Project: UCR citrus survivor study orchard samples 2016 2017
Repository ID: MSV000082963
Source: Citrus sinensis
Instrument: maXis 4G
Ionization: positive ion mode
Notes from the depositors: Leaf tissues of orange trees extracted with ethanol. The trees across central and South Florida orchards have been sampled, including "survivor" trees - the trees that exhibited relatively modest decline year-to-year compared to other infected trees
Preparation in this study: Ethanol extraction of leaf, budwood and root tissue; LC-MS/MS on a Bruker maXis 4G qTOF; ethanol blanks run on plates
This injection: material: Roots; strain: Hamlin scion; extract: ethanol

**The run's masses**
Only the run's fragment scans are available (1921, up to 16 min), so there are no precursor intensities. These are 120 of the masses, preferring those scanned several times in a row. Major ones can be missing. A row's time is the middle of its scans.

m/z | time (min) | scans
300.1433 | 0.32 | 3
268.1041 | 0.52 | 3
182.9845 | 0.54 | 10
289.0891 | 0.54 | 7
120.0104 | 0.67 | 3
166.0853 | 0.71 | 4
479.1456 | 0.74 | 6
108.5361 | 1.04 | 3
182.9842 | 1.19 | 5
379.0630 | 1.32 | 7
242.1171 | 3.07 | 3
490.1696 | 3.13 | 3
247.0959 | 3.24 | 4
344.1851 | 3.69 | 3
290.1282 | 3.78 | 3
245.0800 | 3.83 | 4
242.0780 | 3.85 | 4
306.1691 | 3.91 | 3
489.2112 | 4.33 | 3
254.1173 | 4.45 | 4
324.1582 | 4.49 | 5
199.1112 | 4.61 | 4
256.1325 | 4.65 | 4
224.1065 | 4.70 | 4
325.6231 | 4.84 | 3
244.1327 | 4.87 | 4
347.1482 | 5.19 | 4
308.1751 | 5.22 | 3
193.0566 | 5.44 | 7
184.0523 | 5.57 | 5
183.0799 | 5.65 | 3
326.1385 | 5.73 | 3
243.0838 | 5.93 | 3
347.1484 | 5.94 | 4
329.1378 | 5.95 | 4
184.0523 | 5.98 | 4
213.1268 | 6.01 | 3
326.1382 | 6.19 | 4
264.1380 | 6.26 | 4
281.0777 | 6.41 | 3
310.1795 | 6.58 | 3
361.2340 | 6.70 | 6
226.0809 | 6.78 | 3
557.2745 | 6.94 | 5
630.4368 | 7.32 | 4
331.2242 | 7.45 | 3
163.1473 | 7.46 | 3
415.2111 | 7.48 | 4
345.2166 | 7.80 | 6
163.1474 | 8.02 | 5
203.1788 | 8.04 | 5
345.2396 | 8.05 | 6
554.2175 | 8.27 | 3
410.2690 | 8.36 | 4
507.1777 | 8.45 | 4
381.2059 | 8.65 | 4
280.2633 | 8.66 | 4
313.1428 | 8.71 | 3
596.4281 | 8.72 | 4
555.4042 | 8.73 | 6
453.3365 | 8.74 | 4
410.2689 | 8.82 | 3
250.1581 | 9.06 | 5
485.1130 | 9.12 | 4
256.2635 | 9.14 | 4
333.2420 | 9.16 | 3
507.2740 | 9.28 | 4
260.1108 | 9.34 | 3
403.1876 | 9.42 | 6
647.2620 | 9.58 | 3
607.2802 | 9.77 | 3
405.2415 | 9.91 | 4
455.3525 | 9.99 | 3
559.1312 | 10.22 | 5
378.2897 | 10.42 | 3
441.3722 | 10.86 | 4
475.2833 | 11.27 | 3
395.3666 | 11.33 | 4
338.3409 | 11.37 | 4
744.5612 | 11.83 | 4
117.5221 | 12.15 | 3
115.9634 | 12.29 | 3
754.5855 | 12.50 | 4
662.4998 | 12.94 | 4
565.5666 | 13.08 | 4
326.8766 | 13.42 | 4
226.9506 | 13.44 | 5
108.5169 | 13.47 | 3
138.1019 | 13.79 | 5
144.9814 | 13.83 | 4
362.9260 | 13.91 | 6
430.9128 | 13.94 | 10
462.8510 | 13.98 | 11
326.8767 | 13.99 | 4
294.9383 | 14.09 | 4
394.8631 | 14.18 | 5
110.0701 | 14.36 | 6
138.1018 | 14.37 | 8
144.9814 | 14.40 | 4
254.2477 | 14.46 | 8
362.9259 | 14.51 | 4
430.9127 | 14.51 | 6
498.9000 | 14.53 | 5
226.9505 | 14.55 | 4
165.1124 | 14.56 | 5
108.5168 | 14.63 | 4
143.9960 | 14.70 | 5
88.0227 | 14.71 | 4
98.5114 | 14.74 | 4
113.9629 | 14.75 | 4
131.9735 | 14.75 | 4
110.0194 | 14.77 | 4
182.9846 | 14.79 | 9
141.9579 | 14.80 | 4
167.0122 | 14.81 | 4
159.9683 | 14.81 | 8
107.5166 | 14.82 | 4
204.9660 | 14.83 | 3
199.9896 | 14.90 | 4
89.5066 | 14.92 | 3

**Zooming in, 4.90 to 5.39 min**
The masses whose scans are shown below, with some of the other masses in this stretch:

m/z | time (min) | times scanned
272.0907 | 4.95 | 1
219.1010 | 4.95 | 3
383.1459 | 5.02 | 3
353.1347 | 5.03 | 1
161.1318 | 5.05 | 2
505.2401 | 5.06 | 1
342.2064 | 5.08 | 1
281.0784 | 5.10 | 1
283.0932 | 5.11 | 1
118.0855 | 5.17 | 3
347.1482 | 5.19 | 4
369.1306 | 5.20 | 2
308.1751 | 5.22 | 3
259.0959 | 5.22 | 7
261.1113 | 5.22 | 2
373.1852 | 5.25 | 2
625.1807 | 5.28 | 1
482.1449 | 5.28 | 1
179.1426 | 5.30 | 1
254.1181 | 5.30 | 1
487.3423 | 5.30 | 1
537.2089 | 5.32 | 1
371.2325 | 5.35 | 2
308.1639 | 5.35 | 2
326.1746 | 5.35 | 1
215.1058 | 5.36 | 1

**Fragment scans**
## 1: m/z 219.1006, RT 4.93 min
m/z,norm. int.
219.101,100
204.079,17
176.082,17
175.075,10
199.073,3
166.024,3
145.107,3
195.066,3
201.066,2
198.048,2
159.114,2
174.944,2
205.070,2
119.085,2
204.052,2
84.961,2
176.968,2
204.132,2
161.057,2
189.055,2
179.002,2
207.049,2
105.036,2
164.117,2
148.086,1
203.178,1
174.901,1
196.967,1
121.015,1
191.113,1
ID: Best ion formula, uncertain: C13H15O3+. Confidence 0.59.
Assigned peaks:
- m/z 119.085 C9H11+ (C4H4O3 lost)
- m/z 175.075 C11H11O2+ (C2H4O lost)
- m/z 189.055 C11H9O3+ (C2H6 lost)
- m/z 219.101 C13H15O3+ precursor
Possible structures for C13H14O3 [M+H]+ (probability):
- 2-ethyl-7-methoxy-5-methylchromen-4-one, CCc1cc(=O)c2c(C)cc(OC)cc2o1: 0.09
- 7-methoxy-2,3,6-trimethylchromone, COc1cc2oc(C)c(C)c(=O)c2cc1C: 0.06
- 5,8-dimethoxy-2-methyl-4H-naphthalen-1-one, COc1ccc(OC)c2c1CC=C(C)C2=O: 0.03
- something else: 0.82

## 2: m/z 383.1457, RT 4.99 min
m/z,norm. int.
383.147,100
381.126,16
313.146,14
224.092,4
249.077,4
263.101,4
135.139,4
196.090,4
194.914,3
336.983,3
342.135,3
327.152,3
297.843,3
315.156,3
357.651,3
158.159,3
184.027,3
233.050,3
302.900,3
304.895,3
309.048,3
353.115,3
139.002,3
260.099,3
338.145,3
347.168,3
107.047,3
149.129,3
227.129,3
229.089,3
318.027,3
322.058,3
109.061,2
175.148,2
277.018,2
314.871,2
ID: Best ion formula, uncertain: C20H24NaO6+.

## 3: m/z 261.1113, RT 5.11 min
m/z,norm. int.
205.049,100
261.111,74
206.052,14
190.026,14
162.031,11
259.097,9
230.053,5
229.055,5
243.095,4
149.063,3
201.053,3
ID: C15H17O4+; most likely C15H16O4 as [M+H]+. No structure assigned. Confidence 0.97.
Assigned peaks:
- m/z 205.049 C11H9O4+ (C4H8 lost)
- m/z 261.111 C15H17O4+ precursor

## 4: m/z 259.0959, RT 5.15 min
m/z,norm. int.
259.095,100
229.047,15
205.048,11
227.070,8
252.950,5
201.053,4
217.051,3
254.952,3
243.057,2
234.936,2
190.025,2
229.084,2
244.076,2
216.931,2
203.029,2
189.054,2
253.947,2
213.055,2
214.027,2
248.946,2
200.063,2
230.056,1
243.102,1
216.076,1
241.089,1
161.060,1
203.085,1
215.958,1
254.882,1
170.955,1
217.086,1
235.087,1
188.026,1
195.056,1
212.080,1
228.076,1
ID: The ion is C15H15O4+. Confidence 0.99.
Assigned peaks:
- m/z 161.060 C10H9O2+ (C5H6O2 lost)
- m/z 189.054 C11H9O3+ (C4H6O lost)
- m/z 201.053 C12H9O3+ (C3H6O lost)
- m/z 205.048 C11H9O4+ (C4H6 lost)
- m/z 213.055 C13H9O3+ (C2H6O lost)
- m/z 217.051 C12H9O4+ (C3H6 lost)
- m/z 217.086 C13H13O3+ (C2H2O lost)
- m/z 227.070 C14H11O3+ (CH4O lost)
- m/z 229.047 C13H9O4+ (C2H6 lost)
- m/z 229.084 C14H13O3+ (CH2O lost)
- m/z 259.095 C15H15O4+ precursor

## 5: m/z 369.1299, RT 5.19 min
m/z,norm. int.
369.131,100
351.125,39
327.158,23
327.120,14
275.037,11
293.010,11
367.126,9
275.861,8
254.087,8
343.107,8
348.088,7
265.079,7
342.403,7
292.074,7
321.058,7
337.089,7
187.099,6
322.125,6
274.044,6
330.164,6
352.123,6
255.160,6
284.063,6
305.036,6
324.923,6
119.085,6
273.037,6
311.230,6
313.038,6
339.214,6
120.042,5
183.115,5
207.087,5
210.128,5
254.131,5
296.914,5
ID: Best ion formula, uncertain: C19H22NaO6+. Another ion of the same compound would help confirm this.

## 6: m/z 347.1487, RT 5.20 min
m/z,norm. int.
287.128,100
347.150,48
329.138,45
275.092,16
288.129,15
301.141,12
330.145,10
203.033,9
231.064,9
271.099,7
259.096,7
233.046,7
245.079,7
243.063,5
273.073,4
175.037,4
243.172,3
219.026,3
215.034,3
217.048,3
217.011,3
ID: C19H23O6+; most likely C19H22O6 as [M+H]+. No structure assigned. Confidence 0.97. Class: Coumarins and derivatives.
Assigned peaks:
- m/z 203.033 C11H7O4+ (C8H16O2 lost)
- m/z 231.064 C13H11O4+ (C6H12O2 lost)
- m/z 233.046 C12H9O5+ (C7H14O lost)
- m/z 243.063 C14H11O4+ (C5H12O2 lost)
- m/z 245.079 C14H13O4+ (C5H10O2 lost)
- m/z 259.096 C15H15O4+ (C4H8O2 lost)
- m/z 275.092 C15H15O5+ (C4H8O lost)
- m/z 287.128 C17H19O4+ (C2H4O2 lost)
- m/z 301.141 C18H21O4+ (CH2O2 lost)
- m/z 329.138 C19H21O5+ (H2O lost)
- m/z 347.150 C19H23O6+ precursor

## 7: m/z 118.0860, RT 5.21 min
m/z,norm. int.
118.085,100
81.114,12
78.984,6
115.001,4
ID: Best ion formula, uncertain: C5H12NO2+.

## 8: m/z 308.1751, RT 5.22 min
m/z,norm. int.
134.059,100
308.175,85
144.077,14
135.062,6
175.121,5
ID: Likely Evodiamide, CNc1ccccc1C(=O)N(C)CCc1c[nH]c2ccccc12 (C19H21N3O, [M+H]+). Confidence 0.74.
Assigned peaks:
- m/z 134.059 C8H8NO+ from *C(=O)c1ccccc1NC
- m/z 175.121 C11H15N2+ from *N(C)CCc1c[nH]c2ccccc12
- m/z 308.175 C19H22N3O+ precursor
Possible structures for C19H21N3O [M+H]+ (probability):
- Evodiamide, CNc1ccccc1C(=O)N(C)CCc1c[nH]c2ccccc12: 0.74
- something else: 0.26

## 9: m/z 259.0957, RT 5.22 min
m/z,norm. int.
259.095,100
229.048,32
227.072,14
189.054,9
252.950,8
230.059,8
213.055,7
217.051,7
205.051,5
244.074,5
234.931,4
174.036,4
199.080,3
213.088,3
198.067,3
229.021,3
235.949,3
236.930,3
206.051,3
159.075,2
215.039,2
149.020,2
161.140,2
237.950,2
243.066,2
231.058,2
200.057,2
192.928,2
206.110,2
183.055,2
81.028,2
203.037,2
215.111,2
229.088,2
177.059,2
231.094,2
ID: C15H15O4+; most likely C15H14O4 as [M+H]+. No structure assigned. Confidence 0.70. Class: Coumarins and derivatives.
Assigned peaks:
- m/z 189.054 C11H9O3+ (C4H6O lost)
- m/z 213.055 C13H9O3+ (C2H6O lost)
- m/z 217.051 C12H9O4+ (C3H6 lost)
- m/z 229.048 C13H9O4+ (C2H6 lost)
- m/z 243.066 C14H11O4+ (CH4 lost)
- m/z 259.095 C15H15O4+ precursor
Possible structures for C15H14O4 [M+H]+ (probability):
- Xanthoxyletin, COc1c2c(cc3oc(=O)ccc13)OC(C)(C)C=C2: 0.08
- 5-Methoxyseselin, COc1cc2c(c3oc(=O)ccc13)C=CC(C)(C)O2: 0.03
- something else: 0.89

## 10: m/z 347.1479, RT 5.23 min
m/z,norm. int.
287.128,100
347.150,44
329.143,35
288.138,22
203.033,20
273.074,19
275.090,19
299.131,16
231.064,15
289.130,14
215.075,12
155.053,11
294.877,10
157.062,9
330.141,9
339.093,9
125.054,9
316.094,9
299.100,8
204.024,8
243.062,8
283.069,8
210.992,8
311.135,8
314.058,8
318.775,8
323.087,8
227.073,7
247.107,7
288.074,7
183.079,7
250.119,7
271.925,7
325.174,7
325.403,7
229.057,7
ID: Best ion formula, uncertain: C19H23O6+. A better scan would help confirm this. Confidence 0.89.
Assigned peaks:
- m/z 183.079 C13H11O+ (C6H12O5 lost)
- m/z 203.033 C11H7O4+ (C8H16O2 lost)
- m/z 231.064 C13H11O4+ (C6H12O2 lost)
- m/z 273.074 C15H13O5+ (C4H10O lost)
- m/z 275.090 C15H15O5+ (C4H8O lost)
- m/z 287.128 C17H19O4+ (C2H4O2 lost)
- m/z 347.150 C19H23O6+ precursor
Possible structures for C19H22O6 [M+H]+ (probability):
- COc1cc2c(c3oc(=O)c(CCC(=O)O)c(C)c13)CCC(C)(C)O2: 0.15
- something else: 0.85

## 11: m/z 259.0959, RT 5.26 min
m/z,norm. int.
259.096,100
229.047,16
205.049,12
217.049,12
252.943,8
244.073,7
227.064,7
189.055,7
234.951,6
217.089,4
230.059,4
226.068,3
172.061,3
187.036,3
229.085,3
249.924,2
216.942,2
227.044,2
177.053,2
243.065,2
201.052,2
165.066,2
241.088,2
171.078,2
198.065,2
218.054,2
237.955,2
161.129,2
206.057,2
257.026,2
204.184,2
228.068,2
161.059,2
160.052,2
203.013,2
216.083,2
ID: C15H15O4+; most likely C15H14O4 as [M+H]+. No structure assigned.

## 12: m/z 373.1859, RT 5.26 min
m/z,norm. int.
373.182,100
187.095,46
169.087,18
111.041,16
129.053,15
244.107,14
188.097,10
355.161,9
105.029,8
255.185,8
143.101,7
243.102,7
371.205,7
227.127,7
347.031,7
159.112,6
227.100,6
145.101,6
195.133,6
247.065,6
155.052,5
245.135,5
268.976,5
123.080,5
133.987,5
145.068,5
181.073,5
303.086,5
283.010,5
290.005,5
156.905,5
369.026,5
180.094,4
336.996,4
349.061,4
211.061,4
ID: The ion is C18H29O8+. A better scan would help confirm this.

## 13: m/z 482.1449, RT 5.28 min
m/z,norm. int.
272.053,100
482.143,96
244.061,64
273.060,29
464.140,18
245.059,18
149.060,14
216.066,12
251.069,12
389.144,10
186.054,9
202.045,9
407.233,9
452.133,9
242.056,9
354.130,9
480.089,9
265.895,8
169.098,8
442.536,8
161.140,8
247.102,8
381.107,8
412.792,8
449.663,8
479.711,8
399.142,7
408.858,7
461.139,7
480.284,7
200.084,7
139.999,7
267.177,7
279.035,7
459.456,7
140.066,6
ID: C25H24NO9+; most likely C25H23NO9 as [M+H]+. No structure assigned. A better scan would help confirm this. Confidence 0.90.
Assigned peaks:
- m/z 149.060 C9H9O2+
- m/z 186.054 C11H8NO2+
- m/z 216.066 C12H10NO3+
- m/z 244.061 C13H10NO4+
- m/z 245.059 C17H9O2+
- m/z 251.069 C16H11O3+
- m/z 272.053 C14H10NO5+
- m/z 273.060 C11H13O8+
- m/z 399.142 C22H23O7+ (C3HNO2 lost)
- m/z 452.133 C24H22NO8+ (CH2O lost)
- m/z 482.143 C25H24NO9+ precursor

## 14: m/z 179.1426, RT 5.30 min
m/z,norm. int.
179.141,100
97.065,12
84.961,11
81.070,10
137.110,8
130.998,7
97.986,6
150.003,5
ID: Best ion formula, uncertain: C12H19O+.

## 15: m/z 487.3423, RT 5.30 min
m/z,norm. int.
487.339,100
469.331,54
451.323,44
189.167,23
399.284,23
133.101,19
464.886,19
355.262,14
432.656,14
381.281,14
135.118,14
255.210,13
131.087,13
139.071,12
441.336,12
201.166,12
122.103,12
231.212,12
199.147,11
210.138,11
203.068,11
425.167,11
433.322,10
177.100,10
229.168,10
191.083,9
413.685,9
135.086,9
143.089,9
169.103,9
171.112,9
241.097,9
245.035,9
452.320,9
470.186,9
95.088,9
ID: The ion is C30H47O5+.

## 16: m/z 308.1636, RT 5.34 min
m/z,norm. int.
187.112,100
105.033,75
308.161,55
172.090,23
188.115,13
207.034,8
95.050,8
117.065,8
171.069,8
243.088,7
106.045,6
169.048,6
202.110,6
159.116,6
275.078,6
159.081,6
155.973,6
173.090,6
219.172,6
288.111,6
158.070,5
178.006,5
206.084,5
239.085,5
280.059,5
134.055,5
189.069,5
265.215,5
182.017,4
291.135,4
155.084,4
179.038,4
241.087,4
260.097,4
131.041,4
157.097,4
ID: The ion is C20H22NO2+. Confidence 0.95.
Assigned peaks:
- m/z 95.050 C6H7O+
- m/z 105.033 C7H5O+
- m/z 155.084 C12H11+ (C8H11NO2 lost)
- m/z 159.081 C11H11O+ (C9H11NO lost)
- m/z 159.116 C12H15+ (C8H7NO2 lost)
- m/z 187.112 C13H15O+ (C7H7NO lost)
- m/z 189.069 C15H9+ (C5H13NO2 lost)
- m/z 291.135 C20H19O2+ (NH3 lost)
- m/z 308.161 C20H22NO2+ precursor

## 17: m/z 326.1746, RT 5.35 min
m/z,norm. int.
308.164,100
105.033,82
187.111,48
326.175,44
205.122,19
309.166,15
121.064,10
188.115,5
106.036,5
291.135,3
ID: The ion is C20H24NO3+. Confidence 1.00.
Assigned peaks:
- m/z 105.033 C7H5O+
- m/z 121.064 C8H9O+
- m/z 187.111 C13H15O+ (C7H9NO2 lost)
- m/z 205.122 C13H17O2+ (C7H7NO lost)
- m/z 308.164 C20H22NO2+ (H2O lost)
- m/z 326.175 C20H24NO3+ precursor

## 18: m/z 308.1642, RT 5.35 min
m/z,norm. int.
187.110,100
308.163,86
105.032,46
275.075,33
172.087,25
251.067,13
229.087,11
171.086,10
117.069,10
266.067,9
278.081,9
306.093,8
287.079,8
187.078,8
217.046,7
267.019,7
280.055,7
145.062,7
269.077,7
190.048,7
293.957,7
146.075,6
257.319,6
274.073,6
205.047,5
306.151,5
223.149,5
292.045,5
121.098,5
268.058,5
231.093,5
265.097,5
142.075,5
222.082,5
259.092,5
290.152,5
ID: C20H22NO2+; most likely C20H21NO2 as [M+H]+. No structure assigned. Confidence 0.81.
Assigned peaks:
- m/z 105.032 C7H5O+
- m/z 117.069 C9H9+ (C11H13NO2 lost)
- m/z 187.110 C13H15O+ (C7H7NO lost)
- m/z 223.149 C17H19+ (C3H3NO2 lost)
- m/z 290.152 C20H20NO+ (H2O lost)
- m/z 308.163 C20H22NO2+ precursor
Possible structures for C20H21NO2 [M+H]+ (probability):
- CC1(C)C=Cc2cc(CCNC(=O)c3ccccc3)ccc2O1: 0.29
- N-[(2,2,6-trimethylchromen-3-yl)methyl]benzamide, Cc1ccc2c(c1)C=C(CNC(=O)c1ccccc1)C(C)(C)O2: 0.03
- something else: 0.68

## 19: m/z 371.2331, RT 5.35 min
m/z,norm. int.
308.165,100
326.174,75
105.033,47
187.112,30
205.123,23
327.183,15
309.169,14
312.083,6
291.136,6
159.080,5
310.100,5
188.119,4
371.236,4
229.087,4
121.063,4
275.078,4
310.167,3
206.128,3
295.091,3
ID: Best ion formula, uncertain: C22H31N2O3+. Confidence 0.82.
Assigned peaks:
- m/z 105.033 C7H5O+
- m/z 159.080 C11H11O+
- m/z 187.112 C13H15O+ (C9H16N2O2 lost)
- m/z 205.123 C13H17O2+ (C9H14N2O lost)
- m/z 229.087 C14H13O3+ (C8H18N2 lost)
- m/z 308.165 C20H22NO2+
- m/z 326.174 C20H24NO3+ (C2H7N lost)
- m/z 371.236 C22H31N2O3+ precursor

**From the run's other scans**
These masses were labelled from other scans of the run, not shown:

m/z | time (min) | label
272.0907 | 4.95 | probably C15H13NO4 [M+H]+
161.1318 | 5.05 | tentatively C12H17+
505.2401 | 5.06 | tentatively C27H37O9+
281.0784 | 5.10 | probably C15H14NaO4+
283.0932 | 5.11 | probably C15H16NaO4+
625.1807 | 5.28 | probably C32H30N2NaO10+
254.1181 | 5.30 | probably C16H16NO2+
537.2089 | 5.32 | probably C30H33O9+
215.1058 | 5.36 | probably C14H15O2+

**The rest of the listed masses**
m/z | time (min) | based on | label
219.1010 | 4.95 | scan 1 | tentatively C13H15O3+
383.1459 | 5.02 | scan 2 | tentatively C20H24NaO6+
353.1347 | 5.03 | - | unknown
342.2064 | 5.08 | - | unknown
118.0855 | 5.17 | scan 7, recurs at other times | tentatively C5H12NO2+ (perhaps background, or a peak's tail)
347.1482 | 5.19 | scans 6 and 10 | probably C19H22O6 [M+H]+
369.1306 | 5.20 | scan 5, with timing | probably [M+Na]+ of the molecule that gives 347.1482 (C19H22O6)
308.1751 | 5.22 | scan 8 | likely Evodiamide, C19H21N3O [M+H]+
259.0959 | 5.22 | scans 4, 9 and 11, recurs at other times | probably C15H14O4 [M+H]+ (perhaps background, or a peak's tail)
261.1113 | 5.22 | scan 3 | probably C15H16O4 [M+H]+
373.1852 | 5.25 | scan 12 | probably C18H29O8+
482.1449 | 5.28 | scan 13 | probably C25H23NO9 [M+H]+
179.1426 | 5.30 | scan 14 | tentatively C12H19O+
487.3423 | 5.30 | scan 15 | probably C30H47O5+
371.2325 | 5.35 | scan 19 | tentatively C22H31N2O3+
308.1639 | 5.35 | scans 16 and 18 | probably C20H21NO2 [M+H]+
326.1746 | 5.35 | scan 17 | C20H24NO3+

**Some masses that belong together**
- At 5.19 min, 2 masses probably come from one molecule, C19H22O6: 347.1482 [M+H]+ and 369.1306 [M+Na]+.